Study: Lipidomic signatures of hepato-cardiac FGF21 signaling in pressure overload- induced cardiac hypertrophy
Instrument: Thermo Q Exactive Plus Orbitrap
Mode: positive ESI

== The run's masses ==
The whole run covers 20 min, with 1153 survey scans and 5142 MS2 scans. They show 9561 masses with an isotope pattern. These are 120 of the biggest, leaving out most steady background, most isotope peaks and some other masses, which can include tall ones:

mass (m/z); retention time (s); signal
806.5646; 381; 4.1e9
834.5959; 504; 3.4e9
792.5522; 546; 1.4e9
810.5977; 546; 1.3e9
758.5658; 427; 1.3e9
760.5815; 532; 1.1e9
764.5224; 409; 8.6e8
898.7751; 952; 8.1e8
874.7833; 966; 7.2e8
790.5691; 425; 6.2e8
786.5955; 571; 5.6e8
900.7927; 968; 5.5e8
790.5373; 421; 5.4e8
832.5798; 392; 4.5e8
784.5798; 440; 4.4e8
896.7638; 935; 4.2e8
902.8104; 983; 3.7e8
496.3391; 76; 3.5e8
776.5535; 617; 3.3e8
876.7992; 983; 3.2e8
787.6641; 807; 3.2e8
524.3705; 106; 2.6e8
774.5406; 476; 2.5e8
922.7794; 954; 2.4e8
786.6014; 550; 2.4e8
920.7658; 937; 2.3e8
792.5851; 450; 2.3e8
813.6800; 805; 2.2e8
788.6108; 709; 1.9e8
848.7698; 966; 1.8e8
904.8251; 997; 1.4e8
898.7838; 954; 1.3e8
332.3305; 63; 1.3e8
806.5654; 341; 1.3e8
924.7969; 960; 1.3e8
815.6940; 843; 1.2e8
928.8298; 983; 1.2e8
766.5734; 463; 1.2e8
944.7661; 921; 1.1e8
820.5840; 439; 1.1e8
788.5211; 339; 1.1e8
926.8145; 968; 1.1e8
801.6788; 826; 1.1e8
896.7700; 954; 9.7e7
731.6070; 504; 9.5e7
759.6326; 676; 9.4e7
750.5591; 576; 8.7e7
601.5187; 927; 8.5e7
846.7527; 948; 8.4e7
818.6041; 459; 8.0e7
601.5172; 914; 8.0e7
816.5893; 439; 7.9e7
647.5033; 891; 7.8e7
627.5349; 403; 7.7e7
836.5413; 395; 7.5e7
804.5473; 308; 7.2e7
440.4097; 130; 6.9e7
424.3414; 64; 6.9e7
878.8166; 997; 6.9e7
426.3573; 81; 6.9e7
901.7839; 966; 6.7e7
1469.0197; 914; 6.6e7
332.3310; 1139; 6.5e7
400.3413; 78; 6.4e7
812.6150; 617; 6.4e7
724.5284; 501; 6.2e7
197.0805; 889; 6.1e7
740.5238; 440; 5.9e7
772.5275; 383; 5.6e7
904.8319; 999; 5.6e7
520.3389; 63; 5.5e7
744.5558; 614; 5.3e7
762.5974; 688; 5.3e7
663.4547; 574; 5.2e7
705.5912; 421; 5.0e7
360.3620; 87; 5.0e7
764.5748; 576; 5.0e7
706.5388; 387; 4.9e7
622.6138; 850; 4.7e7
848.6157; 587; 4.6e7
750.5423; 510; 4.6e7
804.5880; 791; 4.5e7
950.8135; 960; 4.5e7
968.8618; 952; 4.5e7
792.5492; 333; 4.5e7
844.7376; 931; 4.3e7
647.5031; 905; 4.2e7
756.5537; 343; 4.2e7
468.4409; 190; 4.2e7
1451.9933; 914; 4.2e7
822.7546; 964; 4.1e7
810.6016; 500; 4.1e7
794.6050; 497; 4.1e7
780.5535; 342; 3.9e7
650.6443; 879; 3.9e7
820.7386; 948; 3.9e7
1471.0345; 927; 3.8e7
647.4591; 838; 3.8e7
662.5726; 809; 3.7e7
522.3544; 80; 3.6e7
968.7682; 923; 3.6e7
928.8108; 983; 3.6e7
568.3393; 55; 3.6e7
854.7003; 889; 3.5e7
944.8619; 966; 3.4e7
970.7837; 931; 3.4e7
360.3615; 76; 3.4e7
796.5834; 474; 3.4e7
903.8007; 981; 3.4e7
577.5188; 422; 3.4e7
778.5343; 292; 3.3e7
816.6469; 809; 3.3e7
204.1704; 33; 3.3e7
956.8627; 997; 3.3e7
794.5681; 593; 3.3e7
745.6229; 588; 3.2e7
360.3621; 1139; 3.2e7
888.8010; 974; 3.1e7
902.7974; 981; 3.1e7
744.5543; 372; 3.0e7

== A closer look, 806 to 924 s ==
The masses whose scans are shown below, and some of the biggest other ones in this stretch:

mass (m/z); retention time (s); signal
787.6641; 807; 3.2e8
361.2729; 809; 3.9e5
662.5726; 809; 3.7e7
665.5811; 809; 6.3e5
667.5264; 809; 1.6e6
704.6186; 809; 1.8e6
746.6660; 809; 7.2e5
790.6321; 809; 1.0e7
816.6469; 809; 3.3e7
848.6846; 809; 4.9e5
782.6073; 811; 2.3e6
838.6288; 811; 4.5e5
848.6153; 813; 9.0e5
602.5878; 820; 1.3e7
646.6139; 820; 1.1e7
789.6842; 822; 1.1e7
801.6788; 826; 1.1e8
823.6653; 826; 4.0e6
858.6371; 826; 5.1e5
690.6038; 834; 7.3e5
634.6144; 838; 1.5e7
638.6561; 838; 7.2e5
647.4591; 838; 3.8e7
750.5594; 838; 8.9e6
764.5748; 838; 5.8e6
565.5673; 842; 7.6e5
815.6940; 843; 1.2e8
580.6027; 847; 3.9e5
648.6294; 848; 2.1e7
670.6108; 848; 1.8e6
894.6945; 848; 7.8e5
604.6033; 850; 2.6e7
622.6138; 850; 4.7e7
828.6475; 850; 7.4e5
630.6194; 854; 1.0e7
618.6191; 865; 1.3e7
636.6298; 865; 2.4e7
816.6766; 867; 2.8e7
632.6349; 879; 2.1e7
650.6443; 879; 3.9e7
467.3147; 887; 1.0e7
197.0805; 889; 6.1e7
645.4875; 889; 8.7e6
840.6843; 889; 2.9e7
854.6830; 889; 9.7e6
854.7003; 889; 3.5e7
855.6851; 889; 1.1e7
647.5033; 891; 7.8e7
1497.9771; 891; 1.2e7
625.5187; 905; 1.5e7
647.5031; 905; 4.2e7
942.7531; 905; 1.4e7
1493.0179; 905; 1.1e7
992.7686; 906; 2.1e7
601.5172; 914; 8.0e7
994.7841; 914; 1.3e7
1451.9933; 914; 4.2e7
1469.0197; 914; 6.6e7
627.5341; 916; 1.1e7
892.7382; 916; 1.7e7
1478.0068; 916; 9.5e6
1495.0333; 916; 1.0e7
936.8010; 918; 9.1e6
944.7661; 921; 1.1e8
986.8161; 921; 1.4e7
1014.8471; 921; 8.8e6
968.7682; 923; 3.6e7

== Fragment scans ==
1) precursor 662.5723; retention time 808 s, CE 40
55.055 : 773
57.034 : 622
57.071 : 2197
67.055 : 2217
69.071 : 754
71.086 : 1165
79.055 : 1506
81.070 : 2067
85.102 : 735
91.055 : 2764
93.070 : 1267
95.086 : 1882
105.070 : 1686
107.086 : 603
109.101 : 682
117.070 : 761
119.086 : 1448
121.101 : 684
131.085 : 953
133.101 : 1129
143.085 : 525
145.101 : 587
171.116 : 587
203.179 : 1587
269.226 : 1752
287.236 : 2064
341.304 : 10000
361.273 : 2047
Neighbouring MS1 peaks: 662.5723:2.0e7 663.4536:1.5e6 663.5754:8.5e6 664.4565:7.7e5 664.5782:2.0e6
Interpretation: Lipid: DG 18:0_20:4 (C41H72O5, [M+NH4]+). Double-bond positions are not determined.
Assigned peaks: 55.055 = C4H7+ | 57.034 = C3H5O+ | 57.071 = C4H9+ | 67.055 = C5H7+ | 69.071 = C5H9+ | 71.086 = C5H11+ | 79.055 = C6H7+ | 81.070 = C6H9+ | 85.102 = C6H13+ | 91.055 = C7H7+ | 93.070 = C7H9+ | 95.086 = C7H11+ | 105.070 = C8H9+ | 107.086 = C8H11+ | 109.101 = C8H13+ | 117.070 = C9H9+ | 119.086 = C9H11+ | 121.101 = C9H13+ | 131.085 = C10H11+ | 133.101 = C10H13+ | 143.085 = C11H11+ | 145.101 = C11H13+ | 171.116 = C13H15+ | 203.179 = C15H23+ | 269.226 = C20H29+ | 287.236 = C20H31O+ | 341.304 = C21H41O3+ | 361.273 = C23H37O3+

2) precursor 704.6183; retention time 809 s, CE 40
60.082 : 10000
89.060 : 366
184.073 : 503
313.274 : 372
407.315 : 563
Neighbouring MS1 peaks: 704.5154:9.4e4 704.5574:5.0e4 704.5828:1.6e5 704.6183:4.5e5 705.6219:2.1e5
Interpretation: Low-mass fragments fit 60.082 C3H10N+. Candidate ion formulas, none certain: C44H82NO5+ 0.86. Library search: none.

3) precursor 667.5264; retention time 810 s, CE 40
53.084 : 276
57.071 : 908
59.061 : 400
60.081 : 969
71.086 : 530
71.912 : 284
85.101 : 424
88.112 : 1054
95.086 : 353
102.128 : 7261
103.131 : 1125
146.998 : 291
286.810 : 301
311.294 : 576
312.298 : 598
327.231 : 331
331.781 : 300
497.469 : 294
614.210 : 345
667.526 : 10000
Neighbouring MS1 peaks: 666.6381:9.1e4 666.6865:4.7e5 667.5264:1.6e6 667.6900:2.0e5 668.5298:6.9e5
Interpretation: Appears at about the same time as scan 1, and the two masses fit one molecule, C41H72O5, as [M+NH4]+ there and [M+Na]+ here. So this ion is probably C41H72NaO5+.

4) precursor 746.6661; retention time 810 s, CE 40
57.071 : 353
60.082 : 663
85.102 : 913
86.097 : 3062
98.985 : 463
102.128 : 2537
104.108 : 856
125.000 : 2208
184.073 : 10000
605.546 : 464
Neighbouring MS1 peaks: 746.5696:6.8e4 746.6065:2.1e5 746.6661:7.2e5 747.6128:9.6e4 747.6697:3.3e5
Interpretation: Low-mass fragments fit 104.108 C5H14NO+, 102.128 C6H16N+, 86.097 C5H12N+, 85.102 C6H13+, 60.082 C3H10N+. Formula: undetermined. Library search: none.

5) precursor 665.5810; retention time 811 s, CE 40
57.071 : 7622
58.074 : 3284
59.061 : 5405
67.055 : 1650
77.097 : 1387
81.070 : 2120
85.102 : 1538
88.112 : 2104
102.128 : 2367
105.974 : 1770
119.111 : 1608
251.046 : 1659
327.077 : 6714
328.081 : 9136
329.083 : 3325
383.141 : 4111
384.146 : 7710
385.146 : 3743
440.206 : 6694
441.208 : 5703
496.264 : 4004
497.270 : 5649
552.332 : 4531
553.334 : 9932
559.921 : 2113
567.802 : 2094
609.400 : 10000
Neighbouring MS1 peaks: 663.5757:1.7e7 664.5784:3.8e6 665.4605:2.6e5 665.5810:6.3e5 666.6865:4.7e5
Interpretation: Low-mass fragments fit 102.128 C6H16N+, 88.112 C5H14N+, 85.102 C6H13+, 81.070 C6H9+, 67.055 C5H7+, 59.061 C2H7N2+, 57.071 C4H9+. Formula: undetermined. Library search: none.

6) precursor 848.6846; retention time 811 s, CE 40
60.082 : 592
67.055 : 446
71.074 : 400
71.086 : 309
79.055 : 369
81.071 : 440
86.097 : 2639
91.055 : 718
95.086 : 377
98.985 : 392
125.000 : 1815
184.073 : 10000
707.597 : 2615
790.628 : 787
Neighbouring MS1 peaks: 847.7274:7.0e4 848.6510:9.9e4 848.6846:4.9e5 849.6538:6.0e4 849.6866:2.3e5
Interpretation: Low-mass fragments fit 91.055 C7H7+, 86.097 C5H12N+, 60.082 C3H10N+. Formula: undetermined. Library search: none.

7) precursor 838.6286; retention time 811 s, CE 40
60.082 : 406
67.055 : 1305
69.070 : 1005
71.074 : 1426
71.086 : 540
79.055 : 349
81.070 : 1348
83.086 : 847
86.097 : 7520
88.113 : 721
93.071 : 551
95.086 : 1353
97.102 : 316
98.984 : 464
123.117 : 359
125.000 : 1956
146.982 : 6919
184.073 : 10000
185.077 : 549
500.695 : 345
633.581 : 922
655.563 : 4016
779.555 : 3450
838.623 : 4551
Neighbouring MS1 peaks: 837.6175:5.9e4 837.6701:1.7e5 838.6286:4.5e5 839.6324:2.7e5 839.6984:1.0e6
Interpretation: Ion formula C46H90NNaO8P+; adduct and structure open. (p = 0.98). Likely class: Glycerophospholipids. This ion alone may not settle the call.
Assigned peaks: 60.082 = C3H10N+ | 67.055 = C5H7+ | 69.070 = C5H9+ | 71.086 = C5H11+ | 81.070 = C6H9+ | 83.086 = C6H11+ | 86.097 = C5H12N+ | 88.113 = C5H14N+ | 93.071 = C7H9+ | 95.086 = C7H11+ | 146.982 = C2H5NaO4P+ | 779.555 = C43H81NaO8P+ loss of C3H9N | 838.623 = C46H90NNaO8P+ (precursor)

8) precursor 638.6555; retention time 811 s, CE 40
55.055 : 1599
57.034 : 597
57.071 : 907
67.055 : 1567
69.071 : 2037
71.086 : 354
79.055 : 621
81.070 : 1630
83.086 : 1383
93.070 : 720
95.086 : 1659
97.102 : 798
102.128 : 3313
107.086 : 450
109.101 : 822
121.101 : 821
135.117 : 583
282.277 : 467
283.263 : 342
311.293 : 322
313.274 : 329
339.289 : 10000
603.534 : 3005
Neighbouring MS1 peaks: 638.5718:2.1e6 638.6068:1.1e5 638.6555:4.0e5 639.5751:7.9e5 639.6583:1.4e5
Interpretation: Low-mass fragments fit 135.117 C10H15+, 121.101 C9H13+, 109.101 C8H13+, 102.128 C6H16N+, 97.102 C7H13+, 95.086 C7H11+, 93.070 C7H9+, 83.086 C6H11+, 81.070 C6H9+, 79.055 C6H7+, 69.071 C5H9+, 67.055 C5H7+, 57.071 C4H9+, 57.034 C3H5O+, 55.055 C4H7+. Formula: undetermined. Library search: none. The spectrum may be mixed.

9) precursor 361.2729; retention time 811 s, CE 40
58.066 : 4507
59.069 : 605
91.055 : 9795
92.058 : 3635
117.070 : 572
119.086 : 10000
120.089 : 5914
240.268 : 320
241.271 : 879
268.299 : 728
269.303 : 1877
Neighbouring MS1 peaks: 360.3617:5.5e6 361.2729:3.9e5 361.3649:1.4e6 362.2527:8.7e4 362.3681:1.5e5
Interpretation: Elutes with scan 1, whose fragments include this mass, so it may be a piece broken off in the ion source. Without that clue: Ion formula C21H38NaO3+; adduct and structure open. This ion alone may not settle the call. (p = 0.93).
Assigned peaks: 91.055 = C7H7+ | 117.070 = C9H9+ | 119.086 = C9H11+

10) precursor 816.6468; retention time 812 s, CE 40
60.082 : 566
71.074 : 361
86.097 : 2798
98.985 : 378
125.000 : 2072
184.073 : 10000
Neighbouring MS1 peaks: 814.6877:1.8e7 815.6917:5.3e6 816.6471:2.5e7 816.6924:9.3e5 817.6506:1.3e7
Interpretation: phosphatidylcholine; PC 38:1; C46H90NO8P; [M+H]+. Sum composition; the individual chains are not resolved.
Assigned peaks: 60.082 = C3H10N+ | 86.097 = C5H12N+ | 125.000 = C2H6O4P+ | 184.073 = C5H15NO4P+

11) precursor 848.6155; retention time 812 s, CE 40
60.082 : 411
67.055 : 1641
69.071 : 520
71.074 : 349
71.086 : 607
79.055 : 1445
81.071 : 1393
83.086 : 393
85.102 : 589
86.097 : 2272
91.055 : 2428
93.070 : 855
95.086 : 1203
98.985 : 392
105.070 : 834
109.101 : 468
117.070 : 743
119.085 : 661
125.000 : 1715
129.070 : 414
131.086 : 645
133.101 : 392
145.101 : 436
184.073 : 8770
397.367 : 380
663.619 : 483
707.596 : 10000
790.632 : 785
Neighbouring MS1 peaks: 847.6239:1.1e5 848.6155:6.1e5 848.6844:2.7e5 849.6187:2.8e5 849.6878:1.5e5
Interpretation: Ion formula C49H87NO8P+; adduct and structure open. (p = 0.97). Likely class: Glycerophospholipids.
Assigned peaks: 60.082 = C3H10N+ | 67.055 = C5H7+ | 69.071 = C5H9+ | 71.086 = C5H11+ | 79.055 = C6H7+ | 81.071 = C6H9+ | 85.102 = C6H13+ | 86.097 = C5H12N+ | 91.055 = C7H7+ | 93.070 = C7H9+ | 95.086 = C7H11+ | 105.070 = C8H9+ | 109.101 = C8H13+ | 117.070 = C9H9+ | 119.085 = C9H11+ | 125.000 = C2H6O4P+ | 129.070 = C10H9+ | 131.086 = C10H11+ | 145.101 = C11H13+ | 184.073 = C5H15NO4P+

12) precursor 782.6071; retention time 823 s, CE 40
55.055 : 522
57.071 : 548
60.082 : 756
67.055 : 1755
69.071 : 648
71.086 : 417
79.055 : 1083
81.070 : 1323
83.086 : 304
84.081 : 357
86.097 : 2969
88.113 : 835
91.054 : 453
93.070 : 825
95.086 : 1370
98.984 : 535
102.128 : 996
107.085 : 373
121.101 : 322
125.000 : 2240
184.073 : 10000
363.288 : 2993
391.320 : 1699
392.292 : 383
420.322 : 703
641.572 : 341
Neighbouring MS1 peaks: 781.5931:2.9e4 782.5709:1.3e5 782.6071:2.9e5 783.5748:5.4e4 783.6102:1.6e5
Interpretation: Ion formula C45H85NO7P+; adduct and structure open. (p = 0.97). Likely class: Glycerophospholipids.
Assigned peaks: 55.055 = C4H7+ | 57.071 = C4H9+ | 60.082 = C3H10N+ | 67.055 = C5H7+ | 69.071 = C5H9+ | 71.086 = C5H11+ | 79.055 = C6H7+ | 81.070 = C6H9+ | 86.097 = C5H12N+ | 88.113 = C5H14N+ | 91.054 = C7H7+ | 93.070 = C7H9+ | 95.086 = C7H11+ | 98.984 = H4O4P+ | 102.128 = C6H16N+ | 125.000 = C2H6O4P+ | 184.073 = C5H15NO4P+ | 363.288 = C23H39O3+ | 391.320 = C25H43O3+

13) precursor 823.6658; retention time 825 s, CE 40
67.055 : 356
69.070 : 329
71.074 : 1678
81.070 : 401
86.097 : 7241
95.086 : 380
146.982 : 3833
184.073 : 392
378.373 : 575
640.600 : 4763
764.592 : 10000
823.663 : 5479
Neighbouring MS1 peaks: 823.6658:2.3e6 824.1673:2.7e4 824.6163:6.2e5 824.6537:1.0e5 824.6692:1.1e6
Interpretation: [M+Na]+ of SM 41:1;O2, C46H93N2O6P. (p = 0.96).
Assigned peaks: 81.070 = C6H9+ | 86.097 = C5H12N+ | 764.592 = C43H84NNaO6P+ loss of C3H9N | 823.663 = C46H93N2NaO6P+ (precursor)

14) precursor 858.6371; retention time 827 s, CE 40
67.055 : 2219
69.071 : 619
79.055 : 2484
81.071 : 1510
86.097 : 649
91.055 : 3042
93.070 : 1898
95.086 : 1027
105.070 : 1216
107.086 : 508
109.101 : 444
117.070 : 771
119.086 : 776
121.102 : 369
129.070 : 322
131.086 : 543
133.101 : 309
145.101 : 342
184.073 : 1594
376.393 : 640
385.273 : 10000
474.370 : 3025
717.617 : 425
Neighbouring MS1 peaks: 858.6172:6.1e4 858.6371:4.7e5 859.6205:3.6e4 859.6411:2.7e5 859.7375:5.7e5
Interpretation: Ion formula C51H89NO7P+; adduct and structure open. (p = 0.98). Likely class: Glycerophospholipids.
Assigned peaks: 67.055 = C5H7+ | 69.071 = C5H9+ | 79.055 = C6H7+ | 81.071 = C6H9+ | 86.097 = C5H12N+ | 91.055 = C7H7+ | 93.070 = C7H9+ | 95.086 = C7H11+ | 105.070 = C8H9+ | 107.086 = C8H11+ | 109.101 = C8H13+ | 117.070 = C9H9+ | 119.086 = C9H11+ | 131.086 = C10H11+ | 184.073 = C5H15NO4P+ | 376.393 = C26H50N+ | 474.370 = C26H53NO4P+

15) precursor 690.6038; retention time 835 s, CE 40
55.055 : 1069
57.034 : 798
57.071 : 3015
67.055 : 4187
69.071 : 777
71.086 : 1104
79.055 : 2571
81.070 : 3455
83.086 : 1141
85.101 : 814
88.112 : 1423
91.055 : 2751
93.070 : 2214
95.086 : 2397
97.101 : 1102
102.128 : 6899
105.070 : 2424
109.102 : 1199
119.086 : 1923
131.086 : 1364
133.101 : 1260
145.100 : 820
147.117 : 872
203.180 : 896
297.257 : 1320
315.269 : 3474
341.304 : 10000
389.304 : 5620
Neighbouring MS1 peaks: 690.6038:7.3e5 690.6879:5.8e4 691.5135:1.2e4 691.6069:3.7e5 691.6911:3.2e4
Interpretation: Ion formula C43H80NO5+; adduct and structure open. (p = 1.00). Likely class: Glycerolipids.
Assigned peaks: 55.055 = C4H7+ | 57.034 = C3H5O+ | 57.071 = C4H9+ | 67.055 = C5H7+ | 69.071 = C5H9+ | 71.086 = C5H11+ | 79.055 = C6H7+ | 81.070 = C6H9+ | 83.086 = C6H11+ | 85.101 = C6H13+ | 91.055 = C7H7+ | 93.070 = C7H9+ | 95.086 = C7H11+ | 97.101 = C7H13+ | 105.070 = C8H9+ | 109.102 = C8H13+ | 119.086 = C9H11+ | 131.086 = C10H11+ | 133.101 = C10H13+ | 147.117 = C11H15+ | 203.180 = C15H23+ | 297.257 = C22H33+ | 315.269 = C22H35O+ | 341.304 = C21H41O3+ | 389.304 = C25H41O3+

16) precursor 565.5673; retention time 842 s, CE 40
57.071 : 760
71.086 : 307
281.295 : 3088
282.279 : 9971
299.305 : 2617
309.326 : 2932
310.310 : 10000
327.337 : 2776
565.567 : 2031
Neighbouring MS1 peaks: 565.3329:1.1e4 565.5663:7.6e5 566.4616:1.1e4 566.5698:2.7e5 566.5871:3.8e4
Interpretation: [M+H]+ of C36H72N2O2; probably N-[2-(hexadecanoylamino)ethyl]octadecanamide, CCCCCCCCCCCCCCCCCC(=O)NCCNC(=O)CCCCCCCCCCCCCCC or a near isomer. (p = 0.73). Likely class: Fatty Acyls.
Assigned peaks: 57.071 = C4H9+ | 281.295 = C18H37N2+ | 282.279 = C18H36NO+ | 299.305 = C18H39N2O+ | 309.326 = C20H41N2+ | 310.310 = C20H40NO+ | 327.337 = C20H43N2O+ | 565.567 = C36H73N2O2+ (precursor)

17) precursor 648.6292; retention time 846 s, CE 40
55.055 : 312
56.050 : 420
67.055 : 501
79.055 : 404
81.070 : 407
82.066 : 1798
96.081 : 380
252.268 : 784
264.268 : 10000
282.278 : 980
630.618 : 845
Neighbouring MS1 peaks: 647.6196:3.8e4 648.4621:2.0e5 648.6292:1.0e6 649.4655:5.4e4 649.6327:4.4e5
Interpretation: [M+H]+ of Cer 18:1;O2/24:1, C42H81NO3 (rule-based lipid annotation). Double-bond positions are not determined.
Assigned peaks: 56.050 = C3H6N+ | 67.055 = C5H7+ | 79.055 = C6H7+ | 81.070 = C6H9+ | 82.066 = C5H8N+ | 252.268 = C17H34N+ | 264.268 = C18H34N+ | 282.278 = C18H36NO+ | 630.618 = C42H80NO2+ loss of H2O

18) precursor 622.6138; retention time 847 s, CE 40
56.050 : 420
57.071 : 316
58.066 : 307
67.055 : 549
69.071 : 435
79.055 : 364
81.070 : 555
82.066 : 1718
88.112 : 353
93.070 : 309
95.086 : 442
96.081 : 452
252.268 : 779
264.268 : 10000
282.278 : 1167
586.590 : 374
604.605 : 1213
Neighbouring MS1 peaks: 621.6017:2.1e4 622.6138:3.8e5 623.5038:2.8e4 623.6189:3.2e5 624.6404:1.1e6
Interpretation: Level 3: Cer 18:1;O2/22:0 | C40H79NO3 | [M+H]+.
Assigned peaks: 56.050 = C3H6N+ | 67.055 = C5H7+ | 69.071 = C5H9+ | 81.070 = C6H9+ | 82.066 = C5H8N+ | 95.086 = C7H11+ | 96.081 = C6H10N+ | 252.268 = C17H34N+ | 264.268 = C18H34N+ | 282.278 = C18H36NO+ | 604.605 = C40H78NO2+ loss of H2O

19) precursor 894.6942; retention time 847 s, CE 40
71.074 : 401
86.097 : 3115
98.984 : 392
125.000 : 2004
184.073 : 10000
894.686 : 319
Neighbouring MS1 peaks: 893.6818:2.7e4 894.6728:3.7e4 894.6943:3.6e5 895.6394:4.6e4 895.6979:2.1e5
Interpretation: PC 44:4, C52H96NO8P, [M+H]+; phosphatidylcholine by its class-specific fragments. Only the total of carbons and double bonds is known.
Assigned peaks: 86.097 = C5H12N+ | 125.000 = C2H6O4P+ | 184.073 = C5H15NO4P+

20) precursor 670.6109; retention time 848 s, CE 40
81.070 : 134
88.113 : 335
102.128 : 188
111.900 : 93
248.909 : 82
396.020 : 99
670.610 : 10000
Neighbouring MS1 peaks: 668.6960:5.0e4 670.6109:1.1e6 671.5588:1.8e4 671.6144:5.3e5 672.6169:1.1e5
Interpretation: Comes out with scan 17, and together they fit one molecule, C42H81NO3, as [M+H]+ there and [M+Na]+ here. [M+Na]+ of Cer 42:2;O2, C42H81NO3. This ion alone may not settle the call. (p = 0.92).
Assigned peaks: 81.070 = C6H9+ | 88.113 = C5H14N+ | 102.128 = C6H16N+ | 670.610 = C42H81NNaO3+ (precursor)

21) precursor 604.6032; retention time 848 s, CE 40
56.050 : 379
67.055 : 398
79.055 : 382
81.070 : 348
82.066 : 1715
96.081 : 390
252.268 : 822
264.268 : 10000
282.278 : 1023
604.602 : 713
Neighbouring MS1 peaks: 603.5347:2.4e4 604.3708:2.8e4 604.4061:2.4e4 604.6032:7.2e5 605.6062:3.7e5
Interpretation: Appears at about the same time as scan 18, and the two masses fit one molecule, C40H79NO3, as [M+H]+ there and [M+H-H2O]+ here. That would make the ion C40H78NO2+.
Assigned peaks: 82.066 = C5H8N+ | 252.268 = C17H34N+ | 264.268 = C18H34N+ | 282.278 = C18H36NO+ | 604.602 = C40H78NO2+ (precursor)

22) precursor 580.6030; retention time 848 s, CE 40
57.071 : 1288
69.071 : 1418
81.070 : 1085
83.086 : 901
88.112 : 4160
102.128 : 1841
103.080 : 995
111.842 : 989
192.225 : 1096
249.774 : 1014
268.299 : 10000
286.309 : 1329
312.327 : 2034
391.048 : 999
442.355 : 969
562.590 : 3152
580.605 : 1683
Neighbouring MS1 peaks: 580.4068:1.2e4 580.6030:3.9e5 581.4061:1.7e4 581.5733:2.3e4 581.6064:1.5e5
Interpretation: Likely formula C38H77NO2 ([M+H]+, ion C38H78NO2+). (p = 0.96).
Assigned peaks: 57.071 = C4H9+ | 69.071 = C5H9+ | 81.070 = C6H9+ | 83.086 = C6H11+ | 88.112 = C5H14N+ | 102.128 = C6H16N+ | 268.299 = C18H38N+ | 286.309 = C18H40NO+ | 312.327 = C20H42NO+ | 580.605 = C38H78NO2+ (precursor)
Chance of each structure for C38H77NO2 [M+H]+: N-[(2S,3R)-3-hydroxyoctadecan-2-yl]icosanamide, CCCCCCCCCCCCCCCCCCCC(=O)NC(C)C(O)CCCCCCCCCCCCCCC: 0.12 | CCCCCCCCCCCCCCCCCCCC(=O)NCCCCCCCCCCCC(O)CCCCCC (in silico): 0.05 | CCCCCCCCCCCCCCCCCCCC(=O)NCCCCCCCCCCCCCCCC(O)CC (in silico): 0.03 | none of these: 0.80

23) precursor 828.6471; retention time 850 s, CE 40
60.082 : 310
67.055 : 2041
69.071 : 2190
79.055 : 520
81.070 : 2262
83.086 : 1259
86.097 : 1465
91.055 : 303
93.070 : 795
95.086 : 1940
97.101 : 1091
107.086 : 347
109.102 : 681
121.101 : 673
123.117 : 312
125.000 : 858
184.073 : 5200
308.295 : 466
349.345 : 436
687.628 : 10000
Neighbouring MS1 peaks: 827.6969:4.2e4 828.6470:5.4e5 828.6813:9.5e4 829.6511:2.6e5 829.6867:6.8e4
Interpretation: Ion formula C47H91NO8P+; adduct and structure open. (p = 0.99). Likely class: Glycerophospholipids.
Assigned peaks: 67.055 = C5H7+ | 69.071 = C5H9+ | 79.055 = C6H7+ | 81.070 = C6H9+ | 83.086 = C6H11+ | 86.097 = C5H12N+ | 93.070 = C7H9+ | 95.086 = C7H11+ | 97.101 = C7H13+ | 109.102 = C8H13+ | 121.101 = C9H13+ | 125.000 = C2H6O4P+ | 184.073 = C5H15NO4P+ | 308.295 = C20H38NO+ | 687.628 = C45H83O4+

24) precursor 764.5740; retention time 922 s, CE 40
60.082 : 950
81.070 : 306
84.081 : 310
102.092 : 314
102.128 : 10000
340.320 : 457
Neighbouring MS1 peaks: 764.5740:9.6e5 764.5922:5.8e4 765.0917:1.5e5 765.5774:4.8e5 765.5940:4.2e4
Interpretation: Low-mass fragments fit 102.128 C6H16N+, 60.082 C3H10N+. Formula: undetermined. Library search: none.

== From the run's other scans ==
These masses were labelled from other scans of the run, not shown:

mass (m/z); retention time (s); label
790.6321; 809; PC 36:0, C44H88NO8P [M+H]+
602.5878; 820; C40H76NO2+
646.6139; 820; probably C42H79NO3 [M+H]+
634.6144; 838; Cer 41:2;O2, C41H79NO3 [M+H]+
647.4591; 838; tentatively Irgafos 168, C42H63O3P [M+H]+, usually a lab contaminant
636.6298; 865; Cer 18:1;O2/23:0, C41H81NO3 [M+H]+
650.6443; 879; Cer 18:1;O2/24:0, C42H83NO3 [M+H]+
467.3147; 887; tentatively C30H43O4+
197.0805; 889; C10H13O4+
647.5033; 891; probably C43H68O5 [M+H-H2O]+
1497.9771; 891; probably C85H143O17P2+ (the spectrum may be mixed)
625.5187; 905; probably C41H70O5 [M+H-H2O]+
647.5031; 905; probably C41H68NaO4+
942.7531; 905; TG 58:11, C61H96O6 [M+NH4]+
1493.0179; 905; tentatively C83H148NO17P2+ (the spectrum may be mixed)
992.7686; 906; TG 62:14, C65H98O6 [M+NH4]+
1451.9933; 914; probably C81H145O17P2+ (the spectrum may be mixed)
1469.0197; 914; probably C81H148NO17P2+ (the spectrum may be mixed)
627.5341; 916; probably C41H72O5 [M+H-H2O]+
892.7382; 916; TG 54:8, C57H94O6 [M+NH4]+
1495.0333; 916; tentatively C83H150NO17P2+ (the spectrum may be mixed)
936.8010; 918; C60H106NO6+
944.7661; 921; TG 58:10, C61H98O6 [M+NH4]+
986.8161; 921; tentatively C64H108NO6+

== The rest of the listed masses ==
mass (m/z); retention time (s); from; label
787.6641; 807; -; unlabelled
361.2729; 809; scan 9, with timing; C21H38NaO3+, probably an in-source fragment of the molecule that gives 662.5726 (DG 18:0_20:4)
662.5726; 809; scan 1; DG 18:0_20:4, C41H72O5 [M+NH4]+
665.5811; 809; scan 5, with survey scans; probably an isotope peak of 662.5726
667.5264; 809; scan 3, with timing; probably [M+Na]+ of the molecule that gives 662.5726 (DG 18:0_20:4)
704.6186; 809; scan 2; unlabelled
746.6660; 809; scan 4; unlabelled
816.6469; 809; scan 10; PC 38:1, C46H90NO8P [M+H]+
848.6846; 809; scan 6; unlabelled
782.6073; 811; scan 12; C45H85NO7P+
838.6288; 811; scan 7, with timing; probably [M+Na]+ of the molecule that gives 816.6469 (PC 38:1)
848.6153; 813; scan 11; C49H87NO8P+
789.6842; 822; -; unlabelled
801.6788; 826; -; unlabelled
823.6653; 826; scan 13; SM 41:1;O2, C46H93N2O6P [M+Na]+
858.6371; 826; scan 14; C51H89NO7P+
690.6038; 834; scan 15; C43H80NO5+
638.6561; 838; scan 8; unlabelled
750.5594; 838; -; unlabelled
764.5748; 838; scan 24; unlabelled
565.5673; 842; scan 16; likely N-[2-(hexadecanoylamino)ethyl]octadecanamide or an isomer, C36H72N2O2 [M+H]+, usually a lab contaminant
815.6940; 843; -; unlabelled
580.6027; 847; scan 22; probably C38H77NO2 [M+H]+
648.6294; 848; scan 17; Cer 18:1;O2/24:1, C42H81NO3 [M+H]+
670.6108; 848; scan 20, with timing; probably [M+Na]+ of the molecule that gives 648.6294 (Cer 18:1;O2/24:1)
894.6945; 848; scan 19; PC 44:4, C52H96NO8P [M+H]+
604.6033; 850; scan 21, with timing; probably [M+H-H2O]+ of the molecule that gives 622.6138 (Cer 18:1;O2/22:0)
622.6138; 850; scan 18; Cer 18:1;O2/22:0, C40H79NO3 [M+H]+
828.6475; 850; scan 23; C47H91NO8P+
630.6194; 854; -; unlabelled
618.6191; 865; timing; probably [M+H-H2O]+ of the molecule that gives 636.6298 (Cer 18:1;O2/23:0)
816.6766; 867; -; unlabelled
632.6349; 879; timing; probably [M+H-H2O]+ of the molecule that gives 650.6443 (Cer 18:1;O2/24:0)
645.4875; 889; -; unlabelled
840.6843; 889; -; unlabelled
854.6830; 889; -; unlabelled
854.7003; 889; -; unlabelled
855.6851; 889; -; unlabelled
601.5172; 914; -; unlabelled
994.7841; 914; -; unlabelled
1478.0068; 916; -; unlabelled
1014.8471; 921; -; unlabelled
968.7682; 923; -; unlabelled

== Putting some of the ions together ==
- At 809 s, 3 masses probably come from one molecule, DG 18:0_20:4 (C41H72O5): 662.5726 [M+NH4]+, 667.5264 [M+Na]+ and 361.2729 fragment.
- At 809 s, 2 masses probably come from one molecule, PC 38:1 (C46H90NO8P): 816.6469 [M+H]+ and 838.6288 [M+Na]+.
- At 848 s, 2 masses probably come from one molecule, Cer 18:1;O2/24:1 (C42H81NO3): 648.6294 [M+H]+ and 670.6108 [M+Na]+.
- At 850 s, 2 masses probably come from one molecule, Cer 18:1;O2/22:0 (C40H79NO3): 622.6138 [M+H]+ and 604.6033 [M+H-H2O]+.
- At 865 s, 2 masses probably come from one molecule, Cer 18:1;O2/23:0 (C41H81NO3): 636.6298 [M+H]+ and 618.6191 [M+H-H2O]+.
- At 879 s, 2 masses probably come from one molecule, Cer 18:1;O2/24:0 (C42H83NO3): 650.6443 [M+H]+ and 632.6349 [M+H-H2O]+.